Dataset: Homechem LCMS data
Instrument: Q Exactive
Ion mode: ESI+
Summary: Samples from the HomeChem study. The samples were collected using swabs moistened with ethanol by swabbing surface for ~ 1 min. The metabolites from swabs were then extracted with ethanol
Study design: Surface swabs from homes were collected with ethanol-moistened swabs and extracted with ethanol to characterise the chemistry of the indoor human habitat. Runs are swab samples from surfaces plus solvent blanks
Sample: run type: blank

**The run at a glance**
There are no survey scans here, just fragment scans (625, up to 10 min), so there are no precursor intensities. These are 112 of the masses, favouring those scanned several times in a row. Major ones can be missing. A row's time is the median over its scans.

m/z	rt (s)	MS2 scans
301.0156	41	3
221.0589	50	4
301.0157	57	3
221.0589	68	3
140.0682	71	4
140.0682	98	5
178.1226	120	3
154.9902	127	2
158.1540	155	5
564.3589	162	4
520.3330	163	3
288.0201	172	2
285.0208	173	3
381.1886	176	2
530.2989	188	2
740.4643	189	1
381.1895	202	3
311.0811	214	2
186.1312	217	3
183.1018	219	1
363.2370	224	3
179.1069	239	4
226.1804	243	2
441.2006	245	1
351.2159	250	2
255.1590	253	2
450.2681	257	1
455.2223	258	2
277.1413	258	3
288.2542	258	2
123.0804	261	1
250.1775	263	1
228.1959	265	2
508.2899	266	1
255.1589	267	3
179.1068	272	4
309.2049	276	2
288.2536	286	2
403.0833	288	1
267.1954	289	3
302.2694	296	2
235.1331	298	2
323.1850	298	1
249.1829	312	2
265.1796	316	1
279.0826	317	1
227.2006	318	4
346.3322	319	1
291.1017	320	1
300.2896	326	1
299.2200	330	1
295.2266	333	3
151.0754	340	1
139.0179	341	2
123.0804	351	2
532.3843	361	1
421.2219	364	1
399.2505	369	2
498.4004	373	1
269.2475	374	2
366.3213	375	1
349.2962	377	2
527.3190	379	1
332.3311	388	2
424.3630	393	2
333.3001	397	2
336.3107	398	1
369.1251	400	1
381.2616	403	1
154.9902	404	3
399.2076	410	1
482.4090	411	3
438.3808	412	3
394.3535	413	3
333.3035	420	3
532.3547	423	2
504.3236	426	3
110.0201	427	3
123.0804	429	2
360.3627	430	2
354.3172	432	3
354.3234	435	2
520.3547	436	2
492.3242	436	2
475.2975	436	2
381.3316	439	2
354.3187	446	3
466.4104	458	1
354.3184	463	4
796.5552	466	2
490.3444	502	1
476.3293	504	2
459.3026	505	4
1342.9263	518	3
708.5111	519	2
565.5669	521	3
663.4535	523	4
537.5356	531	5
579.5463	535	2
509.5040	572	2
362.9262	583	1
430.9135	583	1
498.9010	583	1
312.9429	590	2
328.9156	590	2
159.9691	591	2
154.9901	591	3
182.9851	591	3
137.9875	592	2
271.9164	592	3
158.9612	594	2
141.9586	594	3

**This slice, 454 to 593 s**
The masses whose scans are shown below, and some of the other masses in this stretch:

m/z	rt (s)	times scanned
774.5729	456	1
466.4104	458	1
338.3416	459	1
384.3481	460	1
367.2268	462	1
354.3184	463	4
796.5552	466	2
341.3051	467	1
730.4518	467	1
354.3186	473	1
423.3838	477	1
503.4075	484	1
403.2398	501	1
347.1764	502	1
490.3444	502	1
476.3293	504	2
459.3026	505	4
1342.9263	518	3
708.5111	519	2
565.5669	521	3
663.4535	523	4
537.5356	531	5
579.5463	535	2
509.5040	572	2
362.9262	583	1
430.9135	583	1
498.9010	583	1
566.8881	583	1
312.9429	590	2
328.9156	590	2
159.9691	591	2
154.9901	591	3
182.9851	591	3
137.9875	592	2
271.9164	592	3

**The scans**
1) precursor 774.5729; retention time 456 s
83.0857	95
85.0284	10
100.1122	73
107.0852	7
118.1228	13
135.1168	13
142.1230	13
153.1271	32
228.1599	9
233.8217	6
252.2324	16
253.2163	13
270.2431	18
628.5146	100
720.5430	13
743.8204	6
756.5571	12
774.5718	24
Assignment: Likely Rhizoleucinoside, CCCCCCCC(CC(=O)NC(CO)CC(C)C)OC(=O)CC(CCCCCCC)OC(=O)CC(CCCCCCC)OC1OC(C)C(O)C(O)C1O or a close isomer (C42H79NO11, [M+H]+). (p = 0.71). Likely class: Fatty Acyls.
Assigned peaks:
  83.0857 = C6H11+
  85.0284 = C4H5O2+
  100.1122 = C6H14N+
  107.0852 = C8H11+
  118.1228 = C6H16NO+
  135.1168 = C10H15+
  142.1230 = C8H16NO+
  153.1271 = C10H17O+
  228.1599 = C12H22NO3+
  252.2324 = C16H30NO+
  253.2163 = C16H29O2+
  270.2431 = C16H32NO2+
  628.5146 = C36H70NO7+
  720.5430 = C42H74NO8+
  774.5718 = precursor

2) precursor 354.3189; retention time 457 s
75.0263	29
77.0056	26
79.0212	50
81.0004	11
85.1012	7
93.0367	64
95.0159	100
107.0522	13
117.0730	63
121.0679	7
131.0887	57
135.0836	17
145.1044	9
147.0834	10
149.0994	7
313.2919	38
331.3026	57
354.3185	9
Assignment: Low-mass fragments fit 85.1012 C6H13+. No confident formula. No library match.

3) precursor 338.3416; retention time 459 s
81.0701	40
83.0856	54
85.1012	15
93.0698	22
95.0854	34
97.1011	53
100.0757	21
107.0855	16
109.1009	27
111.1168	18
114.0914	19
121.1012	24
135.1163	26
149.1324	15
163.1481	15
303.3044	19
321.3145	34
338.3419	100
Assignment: Composition C22H44NO+; not identified further. (p = 1.00). Likely class: Fatty Acyls.
Assigned peaks:
  81.0701 = C6H9+
  83.0856 = C6H11+
  85.1012 = C6H13+
  93.0698 = C7H9+
  95.0854 = C7H11+
  97.1011 = C7H13+
  100.0757 = C5H10NO+
  107.0855 = C8H11+
  109.1009 = C8H13+
  111.1168 = C8H15+
  114.0914 = C6H12NO+
  121.1012 = C9H13+
  135.1163 = C10H15+
  149.1324 = C11H17+
  163.1481 = C12H19+
  303.3044 = C22H39+
  321.3145 = C22H41O+
  338.3419 = precursor

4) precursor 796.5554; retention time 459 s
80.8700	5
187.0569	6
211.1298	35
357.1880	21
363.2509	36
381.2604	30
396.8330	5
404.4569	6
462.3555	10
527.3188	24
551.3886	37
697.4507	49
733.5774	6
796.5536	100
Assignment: Ion C42H79NNaO11+, likely [M+Na]+ of C42H79NO11; structure open. (p = 0.85). Likely class: Fatty Acyls.
Candidates for C42H79NO11 [M+Na]+, with the chance of each:
  Rhizoleucinoside, CCCCCCCC(CC(=O)NC(CO)CC(C)C)OC(=O)CC(CCCCCCC)OC(=O)CC(CCCCCCC)OC1OC(C)C(O)C(O)C1O, p=43%
  something else, p=57%
Assigned peaks:
  187.0569 = C6H12NaO5+
  211.1298 = C10H20NaO3+
  357.1880 = C16H30NaO7+
  363.2509 = C20H36NaO4+
  381.2604 = C20H38NaO5+
  462.3555 = C26H49NNaO4+
  527.3188 = C26H48NaO9+
  697.4507 = C36H66NaO11+
  796.5536 = precursor

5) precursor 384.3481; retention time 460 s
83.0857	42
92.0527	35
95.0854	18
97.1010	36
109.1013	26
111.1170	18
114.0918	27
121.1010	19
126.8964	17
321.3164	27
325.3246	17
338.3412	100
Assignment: Ion C23H46NO3+, likely [M+H]+ of C23H45NO3; structure open. (p = 0.94).
Assigned peaks:
  83.0857 = C6H11+
  95.0854 = C7H11+
  97.1010 = C7H13+
  109.1013 = C8H13+
  111.1170 = C8H15+
  114.0918 = C6H12NO+
  121.1010 = C9H13+
  321.3164 = C22H41O+
  338.3412 = C22H44NO+

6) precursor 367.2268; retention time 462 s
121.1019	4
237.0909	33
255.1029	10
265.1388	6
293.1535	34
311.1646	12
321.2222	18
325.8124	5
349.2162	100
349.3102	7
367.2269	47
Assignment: Composition C24H31O3+; not identified further. (p = 0.99).
Assigned peaks:
  121.1019 = C9H13+
  237.0909 = C16H13O2+
  293.1535 = C20H21O2+
  311.1646 = C20H23O3+
  321.2222 = C23H29O+
  349.2162 = C24H29O2+
  367.2269 = precursor

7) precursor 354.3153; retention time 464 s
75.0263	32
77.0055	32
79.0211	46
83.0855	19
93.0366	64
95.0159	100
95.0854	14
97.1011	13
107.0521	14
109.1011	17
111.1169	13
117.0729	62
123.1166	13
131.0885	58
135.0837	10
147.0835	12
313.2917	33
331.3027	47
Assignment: Low-mass fragments fit 123.1166 C9H15+, 111.1169 C8H15+, 109.1011 C8H13+, 97.1011 C7H13+, 95.0854 C7H11+, 83.0855 C6H11+. No confident formula. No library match.

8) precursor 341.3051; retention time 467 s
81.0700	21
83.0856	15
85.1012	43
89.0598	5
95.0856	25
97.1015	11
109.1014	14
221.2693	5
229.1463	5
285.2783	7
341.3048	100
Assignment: Composition C21H41O3+; not identified further. (p = 1.00). Likely class: Glycerolipids.
Assigned peaks:
  81.0700 = C6H9+
  83.0856 = C6H11+
  85.1012 = C6H13+
  95.0856 = C7H11+
  97.1015 = C7H13+
  109.1014 = C8H13+
  285.2783 = C18H37O2+
  341.3048 = precursor

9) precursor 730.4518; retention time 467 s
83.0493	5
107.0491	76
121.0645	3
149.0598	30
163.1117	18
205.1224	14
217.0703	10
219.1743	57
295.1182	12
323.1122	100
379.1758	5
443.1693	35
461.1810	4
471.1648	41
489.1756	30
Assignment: Ion C41H64NO10+, likely [M+NH4]+ of C41H60O10; structure open. (p = 0.79).
Candidates for C41H60O10 [M+NH4]+, with the chance of each:
  CC(C)(C)c1cc(CCC(=O)OCC(COC=O)(COC=O)COC(=O)CCc2cc(C(C)(C)C)c(O)c(C(C)(C)C)c2)cc(C(C)(C)C)c1O, p=43%
  CC(C)(C)c1cc(CCC(=O)OCC(C)(C)C2OCC3(COC(C(C)(C)COC(=O)CCc4ccc(O)cc4)OC3)CO2)cc(C(C)(C)C)c1O (in silico), p=5%
  something else, p=52%
Assigned peaks:
  83.0493 = C5H7O+
  107.0491 = C7H7O+
  149.0598 = C9H9O2+
  163.1117 = C11H15O+
  205.1224 = C13H17O2+
  217.0703 = C9H13O6+
  219.1743 = C15H23O+
  295.1182 = C15H19O6+
  323.1122 = C16H19O7+
  379.1758 = C20H27O7+
  443.1693 = C24H27O8+
  489.1756 = C25H29O10+

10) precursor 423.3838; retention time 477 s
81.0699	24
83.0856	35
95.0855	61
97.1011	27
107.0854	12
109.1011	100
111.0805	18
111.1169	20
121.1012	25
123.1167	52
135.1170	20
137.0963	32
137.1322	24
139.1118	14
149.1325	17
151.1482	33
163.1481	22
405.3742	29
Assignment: Best ion formula, uncertain: C27H51O3+. (p = 0.81).
Assigned peaks:
  81.0699 = C6H9+
  83.0856 = C6H11+
  95.0855 = C7H11+
  97.1011 = C7H13+
  107.0854 = C8H11+
  109.1011 = C8H13+
  111.0805 = C7H11O+
  111.1169 = C8H15+
  121.1012 = C9H13+
  123.1167 = C9H15+
  135.1170 = C10H15+
  137.0963 = C9H13O+
  137.1322 = C10H17+
  139.1118 = C9H15O+
  149.1325 = C11H17+
  151.1482 = C11H19+
  163.1481 = C12H19+
  405.3742 = C27H49O2+

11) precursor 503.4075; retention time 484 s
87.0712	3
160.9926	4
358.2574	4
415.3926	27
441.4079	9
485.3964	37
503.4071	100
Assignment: Ion C30H56NaO4+, likely [M+Na]+ of C30H56O4; structure open. (p = 0.83).
Assigned peaks:
  441.4079 = C29H54NaO+
  485.3964 = C30H54NaO3+
  503.4071 = precursor

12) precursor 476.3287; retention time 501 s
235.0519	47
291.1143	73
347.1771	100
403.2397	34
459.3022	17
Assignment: [M+NH4]+ of C28H43O3P; best candidate, uncertain: bis(2,4-ditert-butylphenyl) hydrogen phosphite, CC(C)(C)c1ccc(OP(O)Oc2ccc(C(C)(C)C)cc2C(C)(C)C)c(C(C)(C)C)c1. (p = 0.57). Likely class: Benzene and substituted derivatives.
Candidates for C28H43O3P [M+NH4]+, with the chance of each:
  bis(2,4-ditert-butylphenyl) hydrogen phosphite, CC(C)(C)c1ccc(OP(O)Oc2ccc(C(C)(C)C)cc2C(C)(C)C)c(C(C)(C)C)c1, p=57%
  something else, p=43%
Assigned peaks:
  235.0519 = C12H12O3P+
  291.1143 = C16H20O3P+
  347.1771 = C20H28O3P+
  403.2397 = C24H36O3P+
  459.3022 = C28H44O3P+

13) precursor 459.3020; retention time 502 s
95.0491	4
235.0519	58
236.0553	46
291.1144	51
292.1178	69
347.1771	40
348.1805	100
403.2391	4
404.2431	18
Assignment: Comes out with scan 12, and the two masses fit one molecule, C28H43O3P, as [M+NH4]+ there and [M+H]+ here. That would make the ion C28H44O3P+.

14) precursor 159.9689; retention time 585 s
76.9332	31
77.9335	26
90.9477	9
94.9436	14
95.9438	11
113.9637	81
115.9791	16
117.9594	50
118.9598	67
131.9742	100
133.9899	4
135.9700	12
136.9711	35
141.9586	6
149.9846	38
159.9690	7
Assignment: Reads as inorganic or metal-containing ion. (p = 0.80)

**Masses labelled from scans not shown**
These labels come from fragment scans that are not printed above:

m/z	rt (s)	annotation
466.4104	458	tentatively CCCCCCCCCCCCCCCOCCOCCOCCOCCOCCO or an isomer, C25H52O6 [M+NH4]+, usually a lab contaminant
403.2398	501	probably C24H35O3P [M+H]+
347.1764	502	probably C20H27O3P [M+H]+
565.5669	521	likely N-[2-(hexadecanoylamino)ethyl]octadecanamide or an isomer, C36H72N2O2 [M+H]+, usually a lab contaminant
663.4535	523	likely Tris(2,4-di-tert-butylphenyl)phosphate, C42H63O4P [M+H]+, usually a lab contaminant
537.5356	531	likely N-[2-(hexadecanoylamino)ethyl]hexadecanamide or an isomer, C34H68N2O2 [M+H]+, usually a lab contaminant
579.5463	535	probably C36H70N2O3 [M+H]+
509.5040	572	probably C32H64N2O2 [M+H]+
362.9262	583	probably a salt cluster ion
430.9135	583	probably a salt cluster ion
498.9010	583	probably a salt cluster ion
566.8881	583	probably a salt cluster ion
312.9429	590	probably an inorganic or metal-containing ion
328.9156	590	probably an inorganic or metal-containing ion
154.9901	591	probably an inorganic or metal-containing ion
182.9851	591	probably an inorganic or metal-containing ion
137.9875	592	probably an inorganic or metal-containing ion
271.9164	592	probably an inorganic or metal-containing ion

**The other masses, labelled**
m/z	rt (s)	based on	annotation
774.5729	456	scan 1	likely Rhizoleucinoside or an isomer, C42H79NO11 [M+H]+
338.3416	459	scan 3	C22H44NO+
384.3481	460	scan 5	probably C23H45NO3 [M+H]+
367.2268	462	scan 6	C24H31O3+
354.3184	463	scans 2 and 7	no label
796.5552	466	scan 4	probably C42H79NO11 [M+Na]+
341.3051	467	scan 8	C21H41O3+
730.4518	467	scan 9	probably C41H60O10 [M+NH4]+
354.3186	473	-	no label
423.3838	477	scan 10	tentatively C27H51O3+
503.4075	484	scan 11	probably C30H56O4 [M+Na]+
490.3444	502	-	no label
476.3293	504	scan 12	tentatively bis(2,4-ditert-butylphenyl) hydrogen phosphite, C28H43O3P [M+NH4]+, usually a lab contaminant
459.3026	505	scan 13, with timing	probably [M+H]+ of the molecule that gives 476.3293 (C28H43O3P), usually a lab contaminant
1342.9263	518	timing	probably [2M+NH4]+ of the molecule that gives 663.4535 (likely Tris(2,4-di-tert-butylphenyl)phosphate), usually a lab contaminant
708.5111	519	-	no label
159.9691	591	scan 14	probably an inorganic or metal-containing ion

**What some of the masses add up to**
- At 504 s, 2 masses probably come from one molecule, tentatively bis(2,4-ditert-butylphenyl) hydrogen phosphite (C28H43O3P), usually a lab contaminant: 476.3293 [M+NH4]+ and 459.3026 [M+H]+.
- At 523 s, 2 masses probably come from one molecule, likely Tris(2,4-di-tert-butylphenyl)phosphate (C42H63O4P), usually a lab contaminant: 663.4535 [M+H]+ and 1342.9263 [2M+NH4]+.